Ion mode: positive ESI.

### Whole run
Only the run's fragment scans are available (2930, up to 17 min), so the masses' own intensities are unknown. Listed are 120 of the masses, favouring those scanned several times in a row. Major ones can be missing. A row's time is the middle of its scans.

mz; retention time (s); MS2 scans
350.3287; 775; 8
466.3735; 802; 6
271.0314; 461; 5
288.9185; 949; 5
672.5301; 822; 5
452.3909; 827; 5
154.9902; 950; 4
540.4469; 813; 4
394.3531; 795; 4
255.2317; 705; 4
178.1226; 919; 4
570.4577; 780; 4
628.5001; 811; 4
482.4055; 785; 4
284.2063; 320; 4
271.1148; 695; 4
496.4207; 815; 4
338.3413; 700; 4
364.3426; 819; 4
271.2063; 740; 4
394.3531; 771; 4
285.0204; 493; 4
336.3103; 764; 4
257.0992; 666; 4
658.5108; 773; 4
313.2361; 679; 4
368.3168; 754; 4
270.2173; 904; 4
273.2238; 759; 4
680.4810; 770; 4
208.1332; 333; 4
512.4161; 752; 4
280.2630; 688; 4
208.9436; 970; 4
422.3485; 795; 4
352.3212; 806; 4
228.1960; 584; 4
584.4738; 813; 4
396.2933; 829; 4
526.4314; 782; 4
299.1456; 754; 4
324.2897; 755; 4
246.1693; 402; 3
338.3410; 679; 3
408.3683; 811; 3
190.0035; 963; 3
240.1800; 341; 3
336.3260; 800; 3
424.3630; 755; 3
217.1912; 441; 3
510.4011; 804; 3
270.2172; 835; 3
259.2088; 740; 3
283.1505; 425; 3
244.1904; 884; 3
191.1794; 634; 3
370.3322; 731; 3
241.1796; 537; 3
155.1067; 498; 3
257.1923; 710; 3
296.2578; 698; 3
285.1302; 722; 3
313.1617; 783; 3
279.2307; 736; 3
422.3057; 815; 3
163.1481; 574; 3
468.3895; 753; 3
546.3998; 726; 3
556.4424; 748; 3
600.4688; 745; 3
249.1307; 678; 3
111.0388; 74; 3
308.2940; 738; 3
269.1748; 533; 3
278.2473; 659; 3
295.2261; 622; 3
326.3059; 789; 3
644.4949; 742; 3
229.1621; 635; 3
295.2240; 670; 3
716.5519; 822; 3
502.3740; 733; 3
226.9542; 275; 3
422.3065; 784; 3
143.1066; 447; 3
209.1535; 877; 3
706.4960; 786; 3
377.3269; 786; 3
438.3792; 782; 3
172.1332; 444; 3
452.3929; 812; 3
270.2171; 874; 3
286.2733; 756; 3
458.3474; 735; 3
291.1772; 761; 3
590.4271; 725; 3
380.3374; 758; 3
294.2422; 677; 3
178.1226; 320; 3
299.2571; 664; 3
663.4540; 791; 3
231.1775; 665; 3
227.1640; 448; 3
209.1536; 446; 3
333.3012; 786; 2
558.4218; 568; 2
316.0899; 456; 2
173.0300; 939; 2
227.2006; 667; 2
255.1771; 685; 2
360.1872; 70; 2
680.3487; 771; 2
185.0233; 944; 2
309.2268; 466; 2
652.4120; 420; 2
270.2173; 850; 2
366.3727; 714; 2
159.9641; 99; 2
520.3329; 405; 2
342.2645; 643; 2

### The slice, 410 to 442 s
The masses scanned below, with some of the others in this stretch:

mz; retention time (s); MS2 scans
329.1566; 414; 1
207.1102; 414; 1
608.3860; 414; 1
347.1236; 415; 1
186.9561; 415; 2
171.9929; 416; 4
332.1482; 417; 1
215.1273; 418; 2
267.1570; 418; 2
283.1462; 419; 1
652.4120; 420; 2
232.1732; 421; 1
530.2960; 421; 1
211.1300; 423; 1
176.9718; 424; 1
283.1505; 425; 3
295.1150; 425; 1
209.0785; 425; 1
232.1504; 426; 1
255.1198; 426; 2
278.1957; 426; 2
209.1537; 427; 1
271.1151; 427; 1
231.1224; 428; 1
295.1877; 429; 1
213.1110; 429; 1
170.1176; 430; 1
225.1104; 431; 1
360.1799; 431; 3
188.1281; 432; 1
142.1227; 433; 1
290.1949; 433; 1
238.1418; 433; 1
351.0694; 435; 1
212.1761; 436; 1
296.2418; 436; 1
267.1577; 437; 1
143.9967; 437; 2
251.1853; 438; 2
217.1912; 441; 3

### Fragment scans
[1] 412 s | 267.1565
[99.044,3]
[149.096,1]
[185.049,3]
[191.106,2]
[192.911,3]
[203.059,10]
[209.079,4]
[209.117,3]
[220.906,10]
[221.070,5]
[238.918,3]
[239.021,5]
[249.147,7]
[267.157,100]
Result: Ion formula C13H24NaO4+; adduct and structure open. A better scan would help confirm this.

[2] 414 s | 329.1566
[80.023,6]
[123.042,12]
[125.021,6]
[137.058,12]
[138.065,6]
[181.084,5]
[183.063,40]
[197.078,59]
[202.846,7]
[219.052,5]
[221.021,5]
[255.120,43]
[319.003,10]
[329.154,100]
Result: Tentative formulas, best first: C14H26NaO7+, score 0.24.

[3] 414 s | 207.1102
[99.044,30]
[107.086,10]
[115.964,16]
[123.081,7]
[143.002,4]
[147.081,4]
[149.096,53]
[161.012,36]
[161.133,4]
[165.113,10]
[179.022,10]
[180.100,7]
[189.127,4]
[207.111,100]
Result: Losses from the precursor: HCN to 180.100. Low-mass fragments fit 123.081 C8H11O+, 107.086 C8H11+, 99.044 C5H7O2+.

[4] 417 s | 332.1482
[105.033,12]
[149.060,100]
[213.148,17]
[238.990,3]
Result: Tentative composition C18H22NO5+.
Assigned peaks:
m/z 105.033 C7H5O+
m/z 149.060 C9H9O2+

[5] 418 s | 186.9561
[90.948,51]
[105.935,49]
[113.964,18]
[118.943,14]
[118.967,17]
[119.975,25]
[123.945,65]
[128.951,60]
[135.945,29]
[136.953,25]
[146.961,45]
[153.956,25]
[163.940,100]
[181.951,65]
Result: Reads as inorganic or metal-containing ion.

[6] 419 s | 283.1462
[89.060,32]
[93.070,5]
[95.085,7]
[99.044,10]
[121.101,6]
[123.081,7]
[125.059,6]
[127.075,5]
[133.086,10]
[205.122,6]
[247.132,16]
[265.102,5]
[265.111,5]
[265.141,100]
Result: Low-mass fragments fit 123.081 C8H11O+, 121.101 C9H13+, 95.085 C7H11+, 93.070 C7H9+, 89.060 C4H9O2+. Possible markers: 89.060 (polyethylene glycol unit).

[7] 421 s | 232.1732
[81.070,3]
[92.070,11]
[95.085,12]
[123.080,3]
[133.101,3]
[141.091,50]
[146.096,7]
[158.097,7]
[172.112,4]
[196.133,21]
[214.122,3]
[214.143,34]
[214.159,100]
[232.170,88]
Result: Not annotated.

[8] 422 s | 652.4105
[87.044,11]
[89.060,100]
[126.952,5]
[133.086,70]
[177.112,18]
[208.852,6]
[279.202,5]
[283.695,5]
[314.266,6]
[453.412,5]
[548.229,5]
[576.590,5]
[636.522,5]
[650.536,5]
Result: Tentatively HO-PEG14-OH, OCCOCCOCCOCCOCCOCCOCCOCCOCCOCCOCCOCCOCCOCCO (C28H58O15, [M+NH4]+). Likely class: Organooxygen compounds. A better scan would help confirm this.
Ranked candidates for C28H58O15 [M+NH4]+:
HO-PEG14-OH, OCCOCCOCCOCCOCCOCCOCCOCCOCCOCCOCCOCCOCCOCCO, p=58%
not listed, p=42%
Assigned peaks:
m/z 87.044 C4H7O2+
m/z 89.060 C4H9O2+
m/z 133.086 C6H13O3+
m/z 177.112 C8H17O4+

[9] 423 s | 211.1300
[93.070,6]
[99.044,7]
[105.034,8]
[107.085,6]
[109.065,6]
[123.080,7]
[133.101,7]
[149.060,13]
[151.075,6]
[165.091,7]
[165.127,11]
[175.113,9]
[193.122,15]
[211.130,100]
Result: Not annotated.

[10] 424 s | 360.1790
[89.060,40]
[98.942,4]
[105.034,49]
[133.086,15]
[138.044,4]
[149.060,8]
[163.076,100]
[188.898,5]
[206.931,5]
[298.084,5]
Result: Tentatively Di(propylene glycol) dibenzoate, CC(COCC(C)OC(=O)c1ccccc1)OC(=O)c1ccccc1 (C20H22O5, [M+NH4]+). Likely class: Benzene and substituted derivatives. A better scan would help confirm this.
Ranked candidates for C20H22O5 [M+NH4]+:
Di(propylene glycol) dibenzoate, CC(COCC(C)OC(=O)c1ccccc1)OC(=O)c1ccccc1, p=61%
3-(3-benzoyloxypropoxy)propyl benzoate, O=C(OCCCOCCCOC(=O)c1ccccc1)c1ccccc1, p=10%
2-(2-benzoyloxypropoxy)propyl benzoate, CC(COC(=O)c1ccccc1)OCC(C)OC(=O)c1ccccc1, p=9%
2-(1-benzoyloxypropan-2-yloxy)propyl benzoate, CC(COC(=O)c1ccccc1)OC(C)COC(=O)c1ccccc1, p=4%
not listed, p=16%
Assigned peaks:
m/z 105.034 C7H5O+
m/z 149.060 C9H9O2+
m/z 163.076 C10H11O2+

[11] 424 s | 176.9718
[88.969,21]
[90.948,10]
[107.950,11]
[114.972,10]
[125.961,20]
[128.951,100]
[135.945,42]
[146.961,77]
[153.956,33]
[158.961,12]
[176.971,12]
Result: Reads as inorganic or metal-containing ion.

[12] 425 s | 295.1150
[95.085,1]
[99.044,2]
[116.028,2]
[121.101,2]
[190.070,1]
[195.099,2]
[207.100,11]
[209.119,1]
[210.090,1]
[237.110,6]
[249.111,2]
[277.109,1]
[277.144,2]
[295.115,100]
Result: Tentative composition C13H20NaO6+. Another ion of the same compound would help confirm this.
Assigned peaks:
m/z 95.085 C7H11+
m/z 99.044 C5H7O2+
m/z 121.101 C9H13+
m/z 195.099 C9H16NaO3+
m/z 207.100 C10H16NaO3+ loss of C3H4O3
m/z 237.110 C11H18NaO4+ loss of C2H2O2
m/z 249.111 C12H18NaO4+ loss of CH2O2
m/z 295.115 C13H20NaO6+ precursor

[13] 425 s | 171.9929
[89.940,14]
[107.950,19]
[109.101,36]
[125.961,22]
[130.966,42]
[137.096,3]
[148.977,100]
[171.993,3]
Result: Reads as inorganic or metal-containing ion.

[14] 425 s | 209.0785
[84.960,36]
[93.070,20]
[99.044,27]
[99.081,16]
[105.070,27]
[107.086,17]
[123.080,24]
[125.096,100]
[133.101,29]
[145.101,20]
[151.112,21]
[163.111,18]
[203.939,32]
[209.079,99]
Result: Tentative composition C9H14NaO4+. Another ion of the same compound would help confirm this.
Assigned peaks:
m/z 93.070 C7H9+
m/z 99.044 C5H7O2+
m/z 99.081 C6H11O+
m/z 105.070 C8H9+
m/z 107.086 C8H11+
m/z 123.080 C8H11O+ loss of CH3NaO3
m/z 125.096 C8H13O+ loss of CHNaO3
m/z 209.079 C9H14NaO4+ precursor

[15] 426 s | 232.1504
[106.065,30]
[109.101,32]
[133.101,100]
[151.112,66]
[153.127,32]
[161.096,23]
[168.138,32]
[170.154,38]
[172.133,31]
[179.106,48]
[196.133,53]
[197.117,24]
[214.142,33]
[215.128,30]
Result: Unknown.

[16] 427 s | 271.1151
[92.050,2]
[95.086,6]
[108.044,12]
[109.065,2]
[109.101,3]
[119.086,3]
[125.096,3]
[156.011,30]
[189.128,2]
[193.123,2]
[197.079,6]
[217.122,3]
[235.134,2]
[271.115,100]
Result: Tentative composition C11H20NaO6+. This spectrum alone may not be enough to confirm it.

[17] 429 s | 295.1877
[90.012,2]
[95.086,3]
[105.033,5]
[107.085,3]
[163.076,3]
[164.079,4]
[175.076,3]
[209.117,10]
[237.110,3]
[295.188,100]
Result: Tentative composition C15H28NaO4+.

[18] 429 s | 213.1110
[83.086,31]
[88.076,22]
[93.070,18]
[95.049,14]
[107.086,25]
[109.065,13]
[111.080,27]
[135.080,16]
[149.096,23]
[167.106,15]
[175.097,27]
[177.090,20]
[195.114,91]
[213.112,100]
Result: Tentative composition C11H17O4+. Another ion of the same compound would help confirm this.
Assigned peaks:
m/z 83.086 C6H11+
m/z 93.070 C7H9+
m/z 95.049 C6H7O+
m/z 107.086 C8H11+
m/z 109.065 C7H9O+
m/z 111.080 C7H11O+
m/z 135.080 C9H11O+ loss of C2H6O3
m/z 149.096 C10H13O+ loss of CH2O2 + H2O
m/z 167.106 C10H15O2+ loss of CH2O2
m/z 175.097 C8H15O4+ loss of C3H2
m/z 213.112 C11H17O4+ precursor

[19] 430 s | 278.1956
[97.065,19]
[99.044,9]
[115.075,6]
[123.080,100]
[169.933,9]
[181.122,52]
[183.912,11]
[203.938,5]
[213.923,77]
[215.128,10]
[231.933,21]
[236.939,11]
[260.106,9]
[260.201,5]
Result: Likely formula C13H24O5 ([M+NH4]+, ion C13H28NO5+). Another ion of the same compound would help confirm this.
Assigned peaks:
m/z 97.065 C6H9O+
m/z 99.044 C5H7O2+
m/z 115.075 C6H11O2+
m/z 123.080 C8H11O+
m/z 181.122 C11H17O2+
m/z 215.128 C11H19O4+

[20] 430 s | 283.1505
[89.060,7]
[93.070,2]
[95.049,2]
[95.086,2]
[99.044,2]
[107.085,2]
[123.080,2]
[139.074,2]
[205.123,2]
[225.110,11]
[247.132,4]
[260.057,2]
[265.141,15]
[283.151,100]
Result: Comes out with scan 19, and together they fit one molecule, C13H24O5, as [M+NH4]+ there and [M+Na]+ here. So this ion is probably C13H24NaO5+.
Assigned peaks:
m/z 89.060 C4H9O2+
m/z 93.070 C7H9+
m/z 95.049 C6H7O+
m/z 95.086 C7H11+
m/z 99.044 C5H7O2+
m/z 107.085 C8H11+
m/z 123.080 C8H11O+
m/z 139.074 C6H12NaO2+
m/z 205.123 C13H17O2+
m/z 225.110 C10H18NaO4+ loss of C3H6O
m/z 265.141 C13H22NaO4+ loss of H2O
m/z 283.151 C13H24NaO5+ precursor

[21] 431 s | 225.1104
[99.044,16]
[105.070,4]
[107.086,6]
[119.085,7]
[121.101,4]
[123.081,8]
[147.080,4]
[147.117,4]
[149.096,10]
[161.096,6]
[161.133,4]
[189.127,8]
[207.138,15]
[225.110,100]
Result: Tentative composition C10H18NaO4+. This spectrum alone may not be enough to confirm it.
Assigned peaks:
m/z 99.044 C5H7O2+
m/z 105.070 C8H9+
m/z 107.086 C8H11+
m/z 119.085 C9H11+
m/z 121.101 C9H13+
m/z 123.081 C8H11O+
m/z 147.080 C10H11O+
m/z 149.096 C10H13O+
m/z 225.110 C10H18NaO4+ precursor

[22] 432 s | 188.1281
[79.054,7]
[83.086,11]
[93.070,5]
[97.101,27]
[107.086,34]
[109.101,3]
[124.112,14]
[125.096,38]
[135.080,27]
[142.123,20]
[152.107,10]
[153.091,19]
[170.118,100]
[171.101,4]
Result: Tentatively 9-amino-9-oxononanoic acid, NC(=O)CCCCCCCC(=O)O (C9H17NO3, [M+H]+). Likely class: Fatty Acyls.
Ranked candidates for C9H17NO3 [M+H]+:
9-amino-9-oxononanoic acid, NC(=O)CCCCCCCC(=O)O, p=53%
8-amino-7-oxononanoic acid, CC(N)C(=O)CCCCCC(=O)O, p=7%
8-amino-2-methyl-8-oxooctanoic acid, CC(CCCCCC(N)=O)C(=O)O, p=5%
not listed, p=35%
Assigned peaks:
m/z 79.054 C6H7+
m/z 83.086 C6H11+
m/z 93.070 C7H9+
m/z 97.101 C7H13+ loss of C2H5NO3
m/z 107.086 C8H11+
m/z 124.112 C8H14N+ loss of CH2O2 + H2O
m/z 125.096 C8H13O+ loss of CH5NO2
m/z 135.080 C9H11O+ loss of 2 H2O + NH3
m/z 142.123 C8H16NO+ loss of CH2O2
m/z 152.107 C9H14NO+ loss of 2 H2O
m/z 153.091 C9H13O2+ loss of H2O + NH3
m/z 170.118 C9H16NO2+ loss of H2O

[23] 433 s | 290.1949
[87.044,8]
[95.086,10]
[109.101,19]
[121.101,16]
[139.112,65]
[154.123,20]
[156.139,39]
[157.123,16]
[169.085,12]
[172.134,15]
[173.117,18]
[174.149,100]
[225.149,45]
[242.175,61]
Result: Tentative composition C14H28NO5+.
Assigned peaks:
m/z 87.044 C4H7O2+
m/z 95.086 C7H11+
m/z 109.101 C8H13+
m/z 121.101 C9H13+
m/z 139.112 C9H15O+
m/z 154.123 C9H16NO+
m/z 156.139 C9H18NO+
m/z 157.123 C9H17O2+
m/z 172.134 C9H18NO2+
m/z 173.117 C9H17O3+
m/z 174.149 C9H20NO2+
m/z 225.149 C13H21O3+
m/z 242.175 C13H24NO3+ loss of CH4O2

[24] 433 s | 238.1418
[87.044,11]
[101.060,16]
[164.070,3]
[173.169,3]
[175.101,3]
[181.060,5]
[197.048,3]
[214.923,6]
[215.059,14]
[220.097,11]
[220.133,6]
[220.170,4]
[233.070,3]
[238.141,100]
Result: Tentative composition C11H21NNaO3+. Another ion of the same compound would help confirm this.

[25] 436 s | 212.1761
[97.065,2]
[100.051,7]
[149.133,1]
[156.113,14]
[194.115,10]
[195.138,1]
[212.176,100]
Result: Losses from the precursor: C4H8 to 156.113. Low-mass fragments fit 156.113 C7H14N3O+, 100.051 C3H6N3O+, 97.065 C6H9O+.

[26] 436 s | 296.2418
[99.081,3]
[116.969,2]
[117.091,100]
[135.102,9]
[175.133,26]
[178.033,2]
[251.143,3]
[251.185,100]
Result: Tentatively CCOCC(C)OCC(C)OCC(C)OCC(C)O (C14H30O5, [M+NH4]+). A better scan would help confirm this.
Ranked candidates for C14H30O5 [M+NH4]+:
CCOCC(C)OCC(C)OCC(C)OCC(C)O, p=52%
2-[2-[2-(2-ethoxypropoxy)propoxy]propoxy]propan-1-ol, CCOC(C)COC(C)COC(C)COC(C)CO, p=4%
not listed, p=44%
Assigned peaks:
m/z 117.091 C6H13O2+
m/z 135.102 C6H15O3+
m/z 251.185 C12H27O5+ loss of C2H7N

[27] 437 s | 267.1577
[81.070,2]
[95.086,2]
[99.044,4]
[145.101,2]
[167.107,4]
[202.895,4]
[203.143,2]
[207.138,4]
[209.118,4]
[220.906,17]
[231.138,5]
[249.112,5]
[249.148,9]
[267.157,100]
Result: Losses from the precursor: H2O to 249.148, CH2O2 + H2O to 203.143. Low-mass fragments fit 145.101 C11H13+, 95.086 C7H11+, 81.070 C6H9+.

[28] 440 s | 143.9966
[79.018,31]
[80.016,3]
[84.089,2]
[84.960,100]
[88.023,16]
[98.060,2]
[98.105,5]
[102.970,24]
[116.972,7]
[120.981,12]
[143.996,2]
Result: Probably not a sample metabolite as such: calcium adduct ion, CaC3H6NO3+.

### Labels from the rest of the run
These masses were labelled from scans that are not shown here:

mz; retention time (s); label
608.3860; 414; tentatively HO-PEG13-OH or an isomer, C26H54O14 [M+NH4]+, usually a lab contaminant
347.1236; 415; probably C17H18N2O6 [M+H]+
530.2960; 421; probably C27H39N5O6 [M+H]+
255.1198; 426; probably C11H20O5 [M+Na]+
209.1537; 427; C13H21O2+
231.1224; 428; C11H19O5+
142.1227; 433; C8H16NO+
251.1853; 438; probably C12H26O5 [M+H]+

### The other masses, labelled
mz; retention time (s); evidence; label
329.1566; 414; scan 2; not assigned
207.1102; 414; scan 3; not assigned
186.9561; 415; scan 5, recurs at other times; probably an inorganic or metal-containing ion (perhaps background, or a peak's tail)
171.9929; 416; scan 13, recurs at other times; probably an inorganic or metal-containing ion (perhaps background, or a peak's tail)
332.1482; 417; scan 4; tentatively C18H22NO5+
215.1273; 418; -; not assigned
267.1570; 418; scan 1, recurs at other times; probably C13H24NaO4+ (perhaps background, or a peak's tail)
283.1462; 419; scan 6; not assigned
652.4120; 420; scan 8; tentatively HO-PEG14-OH, C28H58O15 [M+NH4]+, usually a lab contaminant
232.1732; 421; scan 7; not assigned
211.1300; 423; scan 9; not assigned
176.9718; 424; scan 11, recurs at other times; probably an inorganic or metal-containing ion (perhaps background, or a peak's tail)
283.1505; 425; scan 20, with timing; probably [M+Na]+ of the molecule that gives 278.1957 (C13H24O5)
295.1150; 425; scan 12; tentatively C13H20NaO6+
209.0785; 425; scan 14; tentatively C9H14NaO4+
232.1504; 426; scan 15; not assigned
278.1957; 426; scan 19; probably C13H24O5 [M+NH4]+
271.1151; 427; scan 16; tentatively C11H20NaO6+
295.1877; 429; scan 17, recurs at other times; tentatively C15H28NaO4+ (perhaps background, or a peak's tail)
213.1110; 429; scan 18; tentatively C11H17O4+
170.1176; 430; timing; probably [M+H-H2O]+ of the molecule that gives 188.1281 (tentatively 9-amino-9-oxononanoic acid)
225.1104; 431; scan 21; tentatively C10H18NaO4+
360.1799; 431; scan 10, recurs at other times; tentatively Di(propylene glycol) dibenzoate, C20H22O5 [M+NH4]+, usually a lab contaminant (perhaps background, or a peak's tail)
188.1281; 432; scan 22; tentatively 9-amino-9-oxononanoic acid, C9H17NO3 [M+H]+
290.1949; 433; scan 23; tentatively C14H28NO5+
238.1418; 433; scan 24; tentatively C11H21NNaO3+
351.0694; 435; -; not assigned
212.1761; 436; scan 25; not assigned
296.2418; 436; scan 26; tentatively CCOCC(C)OCC(C)OCC(C)OCC(C)O, C14H30O5 [M+NH4]+, usually a lab contaminant
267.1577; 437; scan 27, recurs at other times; not assigned (perhaps background, or a peak's tail)
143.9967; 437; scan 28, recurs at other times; probably a calcium adduct ion (perhaps background, or a peak's tail)
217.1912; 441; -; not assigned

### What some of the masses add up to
- At 426 s, 2 masses probably come from one molecule, C13H24O5: 278.1957 [M+NH4]+ and 283.1505 [M+Na]+.
- At 432 s, 2 masses probably come from one molecule, tentatively 9-amino-9-oxononanoic acid (C9H17NO3): 188.1281 [M+H]+ and 170.1176 [M+H-H2O]+.